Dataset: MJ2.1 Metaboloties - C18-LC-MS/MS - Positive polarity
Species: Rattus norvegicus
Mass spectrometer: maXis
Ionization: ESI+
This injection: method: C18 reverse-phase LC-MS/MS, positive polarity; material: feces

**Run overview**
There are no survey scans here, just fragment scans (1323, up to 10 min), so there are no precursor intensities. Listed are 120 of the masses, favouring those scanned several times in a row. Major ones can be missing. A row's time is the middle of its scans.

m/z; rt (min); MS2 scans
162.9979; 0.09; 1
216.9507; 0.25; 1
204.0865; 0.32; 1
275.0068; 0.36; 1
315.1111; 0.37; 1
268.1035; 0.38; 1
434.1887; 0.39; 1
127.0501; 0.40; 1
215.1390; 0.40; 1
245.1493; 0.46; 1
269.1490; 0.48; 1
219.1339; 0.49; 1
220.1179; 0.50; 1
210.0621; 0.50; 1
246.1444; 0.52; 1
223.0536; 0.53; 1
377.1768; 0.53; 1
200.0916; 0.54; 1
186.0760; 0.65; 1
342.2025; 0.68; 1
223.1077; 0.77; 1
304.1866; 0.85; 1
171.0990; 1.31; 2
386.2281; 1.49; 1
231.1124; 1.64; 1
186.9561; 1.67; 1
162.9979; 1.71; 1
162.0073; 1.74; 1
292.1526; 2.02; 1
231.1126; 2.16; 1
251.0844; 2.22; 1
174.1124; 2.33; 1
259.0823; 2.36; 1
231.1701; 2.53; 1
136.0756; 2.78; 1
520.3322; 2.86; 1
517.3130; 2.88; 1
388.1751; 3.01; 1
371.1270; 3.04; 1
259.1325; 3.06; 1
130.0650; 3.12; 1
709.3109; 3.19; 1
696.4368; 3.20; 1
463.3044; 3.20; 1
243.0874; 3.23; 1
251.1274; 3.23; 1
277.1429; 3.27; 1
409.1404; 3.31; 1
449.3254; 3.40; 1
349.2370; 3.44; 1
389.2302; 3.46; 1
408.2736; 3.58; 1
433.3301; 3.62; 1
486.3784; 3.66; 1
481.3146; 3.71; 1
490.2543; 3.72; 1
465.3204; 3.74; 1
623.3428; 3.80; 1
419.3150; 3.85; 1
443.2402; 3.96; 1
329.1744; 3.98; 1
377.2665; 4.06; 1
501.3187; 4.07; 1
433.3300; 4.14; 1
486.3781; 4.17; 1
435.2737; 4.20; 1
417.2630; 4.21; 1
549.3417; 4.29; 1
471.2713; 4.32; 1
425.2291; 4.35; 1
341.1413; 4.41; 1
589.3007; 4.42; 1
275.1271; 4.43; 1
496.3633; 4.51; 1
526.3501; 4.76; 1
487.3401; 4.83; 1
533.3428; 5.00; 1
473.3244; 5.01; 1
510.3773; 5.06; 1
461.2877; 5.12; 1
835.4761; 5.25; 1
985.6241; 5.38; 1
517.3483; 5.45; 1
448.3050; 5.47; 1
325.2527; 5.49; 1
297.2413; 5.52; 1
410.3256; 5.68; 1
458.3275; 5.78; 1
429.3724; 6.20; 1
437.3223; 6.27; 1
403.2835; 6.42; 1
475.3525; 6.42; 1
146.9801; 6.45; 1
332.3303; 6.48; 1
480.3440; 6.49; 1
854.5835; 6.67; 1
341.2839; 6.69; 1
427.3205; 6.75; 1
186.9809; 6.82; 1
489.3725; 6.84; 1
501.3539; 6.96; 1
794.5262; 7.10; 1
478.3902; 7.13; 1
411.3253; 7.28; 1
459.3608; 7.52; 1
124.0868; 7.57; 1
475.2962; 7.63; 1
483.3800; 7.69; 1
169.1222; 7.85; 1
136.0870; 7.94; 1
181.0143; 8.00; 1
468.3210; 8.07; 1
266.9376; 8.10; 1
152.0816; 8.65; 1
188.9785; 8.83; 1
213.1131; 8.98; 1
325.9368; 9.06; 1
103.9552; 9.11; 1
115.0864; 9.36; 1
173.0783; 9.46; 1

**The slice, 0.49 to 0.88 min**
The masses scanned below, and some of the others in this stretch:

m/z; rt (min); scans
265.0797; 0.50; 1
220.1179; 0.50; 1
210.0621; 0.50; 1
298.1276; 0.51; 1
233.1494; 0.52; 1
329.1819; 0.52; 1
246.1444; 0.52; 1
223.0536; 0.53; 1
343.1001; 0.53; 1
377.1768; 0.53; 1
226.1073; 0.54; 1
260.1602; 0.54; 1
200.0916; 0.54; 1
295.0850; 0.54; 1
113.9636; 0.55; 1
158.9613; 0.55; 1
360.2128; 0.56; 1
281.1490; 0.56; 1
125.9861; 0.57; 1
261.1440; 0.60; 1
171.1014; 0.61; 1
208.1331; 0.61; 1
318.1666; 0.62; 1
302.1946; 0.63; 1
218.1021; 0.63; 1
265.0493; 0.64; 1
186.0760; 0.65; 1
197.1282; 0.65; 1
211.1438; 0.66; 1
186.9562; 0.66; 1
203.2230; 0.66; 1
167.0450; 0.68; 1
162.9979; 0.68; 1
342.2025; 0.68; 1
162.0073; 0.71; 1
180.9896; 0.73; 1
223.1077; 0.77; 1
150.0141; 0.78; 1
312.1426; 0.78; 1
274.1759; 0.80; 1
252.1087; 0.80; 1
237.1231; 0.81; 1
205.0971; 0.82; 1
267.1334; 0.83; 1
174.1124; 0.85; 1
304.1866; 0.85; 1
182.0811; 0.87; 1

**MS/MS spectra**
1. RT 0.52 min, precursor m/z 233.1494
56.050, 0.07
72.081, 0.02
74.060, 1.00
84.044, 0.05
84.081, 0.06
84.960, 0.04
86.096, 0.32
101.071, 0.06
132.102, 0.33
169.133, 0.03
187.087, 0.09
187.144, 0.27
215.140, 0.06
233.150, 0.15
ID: Ion C10H21N2O4+, likely [M+H]+ of C10H20N2O4; structure open. Class: Carboxylic acids and derivatives.
Fragment ions:
m/z 56.050 C3H6N+
m/z 74.060 C3H8NO+
m/z 84.044 C4H6NO+
m/z 84.081 C5H10N+
m/z 86.096 C5H12N+
m/z 101.071 C4H9N2O+
m/z 132.102 C6H14NO2+
m/z 187.144 C9H19N2O2+ (loss of CH2O2)
m/z 215.140 C10H19N2O3+ (loss of H2O)
m/z 233.150 C10H21N2O4+ (precursor)

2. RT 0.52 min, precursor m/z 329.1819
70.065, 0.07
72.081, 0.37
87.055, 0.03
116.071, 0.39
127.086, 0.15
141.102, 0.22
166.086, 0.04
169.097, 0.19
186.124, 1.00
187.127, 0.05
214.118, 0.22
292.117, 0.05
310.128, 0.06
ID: [M+H]+ of C14H24N4O5; a weak lead is Asn-Val-Pro, CC(C)C(NC(=O)C(N)CC(N)=O)C(=O)N1CCCC1C(=O)O or something close to it. Class: Carboxylic acids and derivatives.
Fragment ions:
m/z 70.065 C4H8N+
m/z 72.081 C4H10N+
m/z 116.071 C5H10NO2+
m/z 127.086 C6H11N2O+
m/z 141.102 C7H13N2O+
m/z 169.097 C8H13N2O2+
m/z 186.124 C8H16N3O2+
m/z 214.118 C9H16N3O3+

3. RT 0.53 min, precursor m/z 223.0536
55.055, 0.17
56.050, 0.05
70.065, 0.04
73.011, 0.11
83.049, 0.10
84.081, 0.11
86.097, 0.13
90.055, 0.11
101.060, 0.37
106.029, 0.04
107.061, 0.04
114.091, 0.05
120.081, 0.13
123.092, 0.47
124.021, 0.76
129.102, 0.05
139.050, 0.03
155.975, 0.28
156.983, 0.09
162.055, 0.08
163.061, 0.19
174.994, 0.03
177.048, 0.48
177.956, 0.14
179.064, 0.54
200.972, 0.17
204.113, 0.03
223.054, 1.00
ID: Ion C10H11N2O2S+; neutral C10H10N2O2S, RDBE 7; structure open.
Fragment ions:
m/z 55.055 C4H7+
m/z 56.050 C3H6N+
m/z 70.065 C4H8N+
m/z 73.011 C3H5S+
m/z 83.049 C5H7O+
m/z 106.029 C6H4NO+
m/z 107.061 C6H7N2+
m/z 120.081 C8H10N+
m/z 123.092 C7H11N2+ (loss of C3O2S)
m/z 124.021 C6H6NS+ (loss of C4H5NO2)
m/z 139.050 C6H7N2O2+ (loss of C4H4S)
m/z 162.055 C9H8NO2+ (loss of CH3NS)
m/z 177.048 C9H9N2S+ (loss of CH2O2)
m/z 179.064 C9H11N2S+ (loss of CO2)
m/z 223.054 C10H11N2O2S+ (precursor)

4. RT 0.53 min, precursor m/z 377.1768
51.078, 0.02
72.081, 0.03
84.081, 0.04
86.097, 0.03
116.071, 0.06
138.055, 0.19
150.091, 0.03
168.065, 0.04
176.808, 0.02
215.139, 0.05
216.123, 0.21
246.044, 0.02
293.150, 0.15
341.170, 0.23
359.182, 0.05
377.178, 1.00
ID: Low-mass fragments fit 150.091 C9H12NO+, 138.055 C7H8NO2+, 116.071 C5H10NO2+, 86.097 C5H12N+, 84.081 C5H10N+, 72.081 C4H10N+.

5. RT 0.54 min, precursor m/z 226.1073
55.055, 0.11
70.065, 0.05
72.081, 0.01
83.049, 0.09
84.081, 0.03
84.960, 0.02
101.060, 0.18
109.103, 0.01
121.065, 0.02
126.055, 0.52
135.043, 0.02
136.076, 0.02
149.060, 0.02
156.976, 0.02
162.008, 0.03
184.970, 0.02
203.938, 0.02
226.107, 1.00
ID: Ion C11H16NO4+, likely [M+H]+ of C11H15NO4; structure open.
Candidates for C11H15NO4 [M+H]+, with the chance of each:
0.17 5-(3-hydroxy-2-methyl-4-oxo-1-pyridinyl)pentanoic acid, Cc1c(O)c(=O)ccn1CCCCC(=O)O
0.06 Cc1cc(O)cc(=O)n1CCCCC(=O)O (in silico)
0.77 other
Fragment ions:
m/z 55.055 C4H7+
m/z 70.065 C4H8N+
m/z 83.049 C5H7O+
m/z 84.081 C5H10N+
m/z 101.060 C5H9O2+
m/z 126.055 C6H8NO2+
m/z 226.107 C11H16NO4+ (precursor)

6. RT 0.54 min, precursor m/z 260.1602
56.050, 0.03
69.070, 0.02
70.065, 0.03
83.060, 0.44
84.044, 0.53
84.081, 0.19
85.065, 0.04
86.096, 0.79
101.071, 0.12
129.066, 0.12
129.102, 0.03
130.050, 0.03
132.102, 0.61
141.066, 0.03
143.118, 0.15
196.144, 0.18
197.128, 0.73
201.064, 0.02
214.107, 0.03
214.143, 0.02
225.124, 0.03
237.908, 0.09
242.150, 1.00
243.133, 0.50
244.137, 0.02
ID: Ion C11H22N3O4+, likely [M+H]+ of C11H21N3O4; structure open. Class: Carboxylic acids and derivatives.
Candidates for C11H21N3O4 [M+H]+, with the chance of each:
0.10 Gln-Ile, CCC(C)C(NC(=O)C(N)CCC(N)=O)C(=O)O
0.06 Gln-Leu, CC(C)CC(NC(=O)C(N)CCC(N)=O)C(=O)O
0.84 other
Fragment ions:
m/z 83.060 C4H7N2+
m/z 84.044 C4H6NO+
m/z 84.081 C5H10N+
m/z 86.096 C5H12N+
m/z 101.071 C4H9N2O+
m/z 129.066 C5H9N2O2+
m/z 132.102 C6H14NO2+
m/z 143.118 C7H15N2O+
m/z 196.144 C10H18N3O+ (loss of CH2O2 + H2O)
m/z 197.128 C10H17N2O2+ (loss of CH5NO2)
m/z 242.150 C11H20N3O3+ (loss of H2O)
m/z 243.133 C11H19N2O4+ (loss of NH3)

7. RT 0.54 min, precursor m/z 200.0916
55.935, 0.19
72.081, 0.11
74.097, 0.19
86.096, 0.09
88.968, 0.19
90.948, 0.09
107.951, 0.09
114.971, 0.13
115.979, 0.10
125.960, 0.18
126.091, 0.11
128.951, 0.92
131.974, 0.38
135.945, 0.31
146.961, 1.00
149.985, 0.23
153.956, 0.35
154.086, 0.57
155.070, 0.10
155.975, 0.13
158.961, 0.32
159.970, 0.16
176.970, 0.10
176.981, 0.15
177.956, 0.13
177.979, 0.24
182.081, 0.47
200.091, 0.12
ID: Tentative composition C9H14NO4+. A better scan would help confirm this. Much of the strong signal is not assigned to this ion.

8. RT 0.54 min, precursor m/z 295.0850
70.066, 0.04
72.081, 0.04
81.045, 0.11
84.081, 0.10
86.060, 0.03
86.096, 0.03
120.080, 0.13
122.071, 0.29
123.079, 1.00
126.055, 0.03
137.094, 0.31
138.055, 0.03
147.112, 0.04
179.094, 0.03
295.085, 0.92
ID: Ion C12H15N4O3S+, likely [M+H]+ of C12H14N4O3S; structure open.
Candidates for C12H14N4O3S [M+H]+, with the chance of each:
0.13 Cc1ncc(Cn2c(C)c(CC(=O)O)sc2=O)c(N)n1 (in silico)
0.87 other
Fragment ions:
m/z 72.081 C4H10N+
m/z 81.045 C4H5N2+
m/z 84.081 C5H10N+
m/z 120.080 C8H10N+
m/z 122.071 C6H8N3+
m/z 123.079 C6H9N3+•
m/z 137.094 C7H11N3+•
m/z 295.085 C12H15N4O3S+ (precursor)

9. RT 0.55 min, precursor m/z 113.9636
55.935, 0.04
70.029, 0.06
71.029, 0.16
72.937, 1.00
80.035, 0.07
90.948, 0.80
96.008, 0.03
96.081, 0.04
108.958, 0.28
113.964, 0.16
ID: Reads as iron adduct ion (FeC2H4NO+).

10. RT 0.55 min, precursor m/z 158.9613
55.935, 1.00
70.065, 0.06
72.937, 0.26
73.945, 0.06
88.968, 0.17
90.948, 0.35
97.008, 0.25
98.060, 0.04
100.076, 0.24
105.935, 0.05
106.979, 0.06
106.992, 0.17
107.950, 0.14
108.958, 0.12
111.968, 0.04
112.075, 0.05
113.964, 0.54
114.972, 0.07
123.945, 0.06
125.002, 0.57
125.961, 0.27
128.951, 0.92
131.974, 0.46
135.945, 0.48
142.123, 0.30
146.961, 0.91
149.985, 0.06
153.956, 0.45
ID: Likely salt cluster ion.

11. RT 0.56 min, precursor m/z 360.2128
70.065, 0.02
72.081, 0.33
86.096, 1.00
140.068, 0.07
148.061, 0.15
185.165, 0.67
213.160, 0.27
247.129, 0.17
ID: Ion C16H30N3O6+, likely [M+H]+ of C16H29N3O6; structure open. Class: Polypeptides.
Candidates for C16H29N3O6 [M+H]+, with the chance of each:
0.48 Ile-Val-Glu, CCC(C)C(N)C(=O)NC(C(=O)NC(CCC(=O)O)C(=O)O)C(C)C
0.06 Leu-Val-Glu, CC(C)CC(N)C(=O)NC(C(=O)NC(CCC(=O)O)C(=O)O)C(C)C
0.04 Val-Ile-Glu, CCC(C)C(NC(=O)C(N)C(C)C)C(=O)NC(CCC(=O)O)C(=O)O
0.42 other
Fragment ions:
m/z 72.081 C4H10N+
m/z 86.096 C5H12N+
m/z 148.061 C5H10NO4+
m/z 185.165 C10H21N2O+
m/z 213.160 C11H21N2O2+
m/z 247.129 C10H19N2O5+

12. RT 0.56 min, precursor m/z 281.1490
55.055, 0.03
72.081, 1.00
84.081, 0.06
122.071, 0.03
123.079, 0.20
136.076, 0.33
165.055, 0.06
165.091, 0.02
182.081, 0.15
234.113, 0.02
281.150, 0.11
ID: Tentative: Val-Tyr (C14H20N2O4, [M+H]+), CC(C)C(N)C(=O)NC(Cc1ccc(O)cc1)C(=O)O, or a close isomer. Belongs to Organic acids and derivatives > Carboxylic acids and derivatives.
Fragment ions:
m/z 55.055 C4H7+
m/z 72.081 C4H10N+
m/z 136.076 C8H10NO+
m/z 165.055 C9H9O3+
m/z 182.081 C9H12NO3+ (loss of C5H9NO)
m/z 281.150 C14H21N2O4+ (precursor)

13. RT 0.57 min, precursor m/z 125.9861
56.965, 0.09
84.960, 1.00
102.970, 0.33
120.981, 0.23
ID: Reads as calcium adduct ion (CaC3H4NO2+).

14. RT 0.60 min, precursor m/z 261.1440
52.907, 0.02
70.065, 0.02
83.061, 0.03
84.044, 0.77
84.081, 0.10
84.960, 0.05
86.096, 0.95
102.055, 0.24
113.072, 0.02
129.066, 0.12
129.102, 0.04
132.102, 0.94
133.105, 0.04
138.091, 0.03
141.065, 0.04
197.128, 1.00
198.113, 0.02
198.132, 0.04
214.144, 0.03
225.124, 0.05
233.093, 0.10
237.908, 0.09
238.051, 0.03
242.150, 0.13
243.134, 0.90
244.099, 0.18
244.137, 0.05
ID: Ion C11H21N2O5+, likely [M+H]+ of C11H20N2O5; structure open. Class: Carboxylic acids and derivatives.
Candidates for C11H20N2O5 [M+H]+, with the chance of each:
0.43 glutamylisoleucine, CCC(C)C(NC(=O)C(N)CCC(=O)O)C(=O)O
0.03 Glu-Leu, CC(C)CC(NC(=O)C(N)CCC(=O)O)C(=O)O
0.03 gamma-Glu-Ile, CCC(C)C(NC(=O)CCC(N)C(=O)O)C(=O)O
0.51 other
Fragment ions:
m/z 84.044 C4H6NO+
m/z 84.081 C5H10N+
m/z 86.096 C5H12N+
m/z 102.055 C4H8NO2+
m/z 129.066 C5H9N2O2+
m/z 129.102 C6H13N2O+
m/z 132.102 C6H14NO2+
m/z 141.065 C6H9N2O2+
m/z 197.128 C10H17N2O2+ (loss of CH2O2 + H2O)
m/z 225.124 C11H17N2O3+ (loss of 2 H2O)
m/z 243.134 C11H19N2O4+ (loss of H2O)

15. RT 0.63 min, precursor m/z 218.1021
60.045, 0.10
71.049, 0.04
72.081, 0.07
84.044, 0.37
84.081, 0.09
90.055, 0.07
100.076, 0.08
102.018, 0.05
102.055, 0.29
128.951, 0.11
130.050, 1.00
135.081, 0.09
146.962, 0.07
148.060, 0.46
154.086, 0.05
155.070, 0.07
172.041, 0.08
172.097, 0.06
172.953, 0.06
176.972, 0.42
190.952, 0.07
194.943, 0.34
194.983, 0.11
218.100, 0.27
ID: Ion C9H16NO5+, likely [M+H]+ of C9H15NO5; structure open. Class: Carboxylic acids and derivatives.
Fragment ions:
m/z 60.045 C2H6NO+
m/z 71.049 C4H7O+
m/z 72.081 C4H10N+
m/z 84.044 C4H6NO+
m/z 84.081 C5H10N+
m/z 90.055 C3H8NO2+
m/z 100.076 C5H10NO+
m/z 102.018 C3H4NO3+
m/z 102.055 C4H8NO2+
m/z 130.050 C5H8NO3+ (loss of C4H8O2)
m/z 148.060 C5H10NO4+ (loss of C4H6O)
m/z 154.086 C8H12NO2+ (loss of CH2O2 + H2O)
m/z 155.070 C8H11O3+ (loss of CH5NO2)
m/z 172.097 C8H14NO3+ (loss of CH2O2)
m/z 218.100 C9H16NO5+ (precursor)

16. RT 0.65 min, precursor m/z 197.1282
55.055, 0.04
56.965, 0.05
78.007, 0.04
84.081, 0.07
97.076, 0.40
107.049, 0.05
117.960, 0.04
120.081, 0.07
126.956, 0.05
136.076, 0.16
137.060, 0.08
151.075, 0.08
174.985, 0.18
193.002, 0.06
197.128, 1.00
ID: Ion formula C10H17N2O2+; adduct and structure open.
Candidates for C10H13NO2 [M+NH4]+, with the chance of each:
0.37 Salsolinol, CC1NCCc2cc(O)c(O)cc21
0.63 other
Fragment ions:
m/z 55.055 C4H7+
m/z 84.081 C5H10N+
m/z 97.076 C5H9N2+
m/z 107.049 C7H7O+ (loss of C3H10N2O)
m/z 120.081 C8H10N+ (loss of C2H7NO2)
m/z 136.076 C8H10NO+ (loss of C2H7NO)
m/z 137.060 C8H9O2+ (loss of C2H8N2)
m/z 151.075 C9H11O2+ (loss of CH6N2)
m/z 197.128 C10H17N2O2+ (precursor)

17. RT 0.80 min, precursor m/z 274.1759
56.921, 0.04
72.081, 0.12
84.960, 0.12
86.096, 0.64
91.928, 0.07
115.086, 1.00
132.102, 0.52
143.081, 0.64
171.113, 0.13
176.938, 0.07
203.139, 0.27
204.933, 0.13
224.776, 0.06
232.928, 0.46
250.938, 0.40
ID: Ion C12H24N3O4+, likely [M+H]+ of C12H23N3O4; structure open.
Candidates for C12H23N3O4 [M+H]+, with the chance of each:
0.19 Ala-Ala-Leu, CC(C)CC(NC(=O)C(C)NC(=O)C(C)N)C(=O)O
0.14 Ala-Ala-Ile, CCC(C)C(NC(=O)C(C)NC(=O)C(C)N)C(=O)O
0.67 other
Fragment ions:
m/z 72.081 C4H10N+
m/z 86.096 C5H12N+
m/z 115.086 C5H11N2O+
m/z 132.102 C6H14NO2+
m/z 143.081 C6H11N2O2+
m/z 171.113 C8H15N2O2+
m/z 203.139 C9H19N2O3+ (loss of C3H5NO)

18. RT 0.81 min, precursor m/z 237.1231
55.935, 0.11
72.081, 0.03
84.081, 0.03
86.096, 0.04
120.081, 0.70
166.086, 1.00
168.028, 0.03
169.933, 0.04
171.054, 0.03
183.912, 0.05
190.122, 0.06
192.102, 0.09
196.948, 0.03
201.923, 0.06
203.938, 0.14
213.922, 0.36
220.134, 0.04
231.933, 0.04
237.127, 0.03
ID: Ion C12H17N2O3+, likely [M+H]+ of C12H16N2O3; structure open. Class: Carboxylic acids and derivatives.
Candidates for C12H16N2O3 [M+H]+, with the chance of each:
0.22 Ala-phe, CC(N)C(=O)NC(Cc1ccccc1)C(=O)O
0.04 beta-Ala-Phe, NCCC(=O)NC(Cc1ccccc1)C(=O)O
0.74 other
Fragment ions:
m/z 86.096 C5H12N+
m/z 120.081 C8H10N+
m/z 166.086 C9H12NO2+ (loss of C3H5NO)
m/z 192.102 C11H14NO2+ (loss of CH3NO)

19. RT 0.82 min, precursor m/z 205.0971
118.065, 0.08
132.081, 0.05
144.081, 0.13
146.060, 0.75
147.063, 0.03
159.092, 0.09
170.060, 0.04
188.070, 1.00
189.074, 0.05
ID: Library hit: Tryptophan; C11H12N2O2; [M+H]+; NC(Cc1c[nH]c2ccccc12)C(=O)O. The spectrum does not separate it from O=C(O)CNCc1c[nH]c2ccccc12. Class: Indoles and derivatives.
Fragment ions:
m/z 118.065 C8H8N+ (loss of C3H5NO2)
m/z 132.081 C9H10N+ (loss of C2H3NO2)
m/z 144.081 C10H10N+ (loss of CH3NO2)
m/z 146.060 C9H8NO+ (loss of C2H5NO)
m/z 159.092 C10H11N2+ (loss of CH2O2)
m/z 170.060 C11H8NO+ (loss of H2O + NH3)
m/z 188.070 C11H10NO2+ (loss of NH3)

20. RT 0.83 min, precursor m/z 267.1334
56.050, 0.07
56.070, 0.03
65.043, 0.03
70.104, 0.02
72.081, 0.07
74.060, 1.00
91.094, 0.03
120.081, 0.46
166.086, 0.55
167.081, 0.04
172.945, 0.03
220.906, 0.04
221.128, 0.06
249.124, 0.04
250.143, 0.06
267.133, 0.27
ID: H-Thr-Phe-OH, C13H18N2O4, [M+H]+, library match (level 2). SMILES c1ccccc1CC(NC(=O)C(N)C(C)O)C(=O)O. Class: Organic acids and derivatives / Carboxylic acids and derivatives.
Fragment ions:
m/z 56.050 C3H6N+
m/z 72.081 C4H10N+
m/z 74.060 C3H8NO+
m/z 120.081 C8H10N+ phenylalanine immonium
m/z 166.086 C9H12NO2+
m/z 221.128 C12H17N2O2+ (loss of CH2O2)
m/z 249.124 C13H17N2O3+ (loss of H2O)
m/z 267.133 C13H19N2O4+ (precursor)

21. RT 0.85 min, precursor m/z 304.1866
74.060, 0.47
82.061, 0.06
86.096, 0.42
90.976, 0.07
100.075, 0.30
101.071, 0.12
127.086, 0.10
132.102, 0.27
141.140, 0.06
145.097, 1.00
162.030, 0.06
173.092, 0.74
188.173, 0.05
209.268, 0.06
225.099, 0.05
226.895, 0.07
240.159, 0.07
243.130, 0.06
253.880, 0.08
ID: Ion C13H26N3O5+, likely [M+H]+ of C13H25N3O5; structure open. Class: Polypeptides.
Candidates for C13H25N3O5 [M+H]+, with the chance of each:
0.10 Ala-Thr-Leu, CC(C)CC(NC(=O)C(NC(=O)C(C)N)C(C)O)C(=O)O
0.06 Thr-Ala-Leu, CC(C)CC(NC(=O)C(C)NC(=O)C(N)C(C)O)C(=O)O
0.04 Ala-Thr-Ile, CCC(C)C(NC(=O)C(NC(=O)C(C)N)C(C)O)C(=O)O
0.80 other
Fragment ions:
m/z 74.060 C3H8NO+
m/z 86.096 C5H12N+
m/z 100.075 C5H10NO+
m/z 101.071 C4H9N2O+
m/z 127.086 C6H11N2O+
m/z 132.102 C6H14NO2+
m/z 145.097 C6H13N2O2+
m/z 173.092 C7H13N2O3+

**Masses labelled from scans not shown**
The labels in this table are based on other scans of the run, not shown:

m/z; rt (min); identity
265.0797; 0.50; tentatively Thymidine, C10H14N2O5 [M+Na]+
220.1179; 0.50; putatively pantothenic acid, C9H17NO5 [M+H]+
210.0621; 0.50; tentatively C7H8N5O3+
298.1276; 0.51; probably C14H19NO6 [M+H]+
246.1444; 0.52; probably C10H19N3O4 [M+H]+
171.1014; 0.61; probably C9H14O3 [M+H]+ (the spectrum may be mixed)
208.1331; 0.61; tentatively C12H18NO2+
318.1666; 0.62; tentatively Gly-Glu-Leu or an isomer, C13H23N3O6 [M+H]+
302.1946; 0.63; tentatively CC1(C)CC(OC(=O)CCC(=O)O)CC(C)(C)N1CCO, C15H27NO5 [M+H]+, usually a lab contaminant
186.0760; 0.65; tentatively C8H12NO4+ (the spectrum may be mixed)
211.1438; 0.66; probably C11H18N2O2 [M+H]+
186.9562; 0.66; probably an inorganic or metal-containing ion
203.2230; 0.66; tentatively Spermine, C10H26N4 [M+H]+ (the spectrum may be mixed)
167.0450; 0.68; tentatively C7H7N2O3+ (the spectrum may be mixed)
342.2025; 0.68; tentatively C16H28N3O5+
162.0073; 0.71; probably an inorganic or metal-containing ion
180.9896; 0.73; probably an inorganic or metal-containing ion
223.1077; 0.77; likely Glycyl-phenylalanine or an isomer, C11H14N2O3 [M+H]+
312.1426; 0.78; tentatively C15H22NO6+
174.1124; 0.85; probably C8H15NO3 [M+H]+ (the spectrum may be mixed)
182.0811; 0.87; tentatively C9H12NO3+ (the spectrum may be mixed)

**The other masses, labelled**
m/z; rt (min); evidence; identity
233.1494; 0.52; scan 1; probably C10H20N2O4 [M+H]+
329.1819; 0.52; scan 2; tentatively Asn-Val-Pro or an isomer, C14H24N4O5 [M+H]+
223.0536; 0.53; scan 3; C10H11N2O2S+
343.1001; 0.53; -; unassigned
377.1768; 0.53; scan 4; unassigned
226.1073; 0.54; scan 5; probably C11H15NO4 [M+H]+
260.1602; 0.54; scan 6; probably C11H21N3O4 [M+H]+
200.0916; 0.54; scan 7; tentatively C9H14NO4+ (the spectrum may be mixed)
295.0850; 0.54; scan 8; probably C12H14N4O3S [M+H]+
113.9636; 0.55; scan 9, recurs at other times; probably an iron adduct ion (perhaps background, or a peak's tail)
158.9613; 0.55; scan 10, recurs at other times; probably a salt cluster ion (perhaps background, or a peak's tail)
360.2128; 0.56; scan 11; probably C16H29N3O6 [M+H]+
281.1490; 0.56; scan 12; tentatively Val-Tyr or an isomer, C14H20N2O4 [M+H]+
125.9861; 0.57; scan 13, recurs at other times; probably a calcium adduct ion (perhaps background, or a peak's tail)
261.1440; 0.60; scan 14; probably C11H20N2O5 [M+H]+
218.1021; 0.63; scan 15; probably C9H15NO5 [M+H]+
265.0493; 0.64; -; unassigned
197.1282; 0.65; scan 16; C10H17N2O2+
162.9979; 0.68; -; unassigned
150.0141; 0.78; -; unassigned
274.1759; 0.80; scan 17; probably C12H23N3O4 [M+H]+
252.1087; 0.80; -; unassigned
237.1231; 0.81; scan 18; probably C12H16N2O3 [M+H]+
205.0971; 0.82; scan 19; putatively Tryptophan or an isomer, C11H12N2O2 [M+H]+
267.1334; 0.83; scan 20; putatively H-Thr-Phe-OH, C13H18N2O4 [M+H]+
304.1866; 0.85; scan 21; probably C13H25N3O5 [M+H]+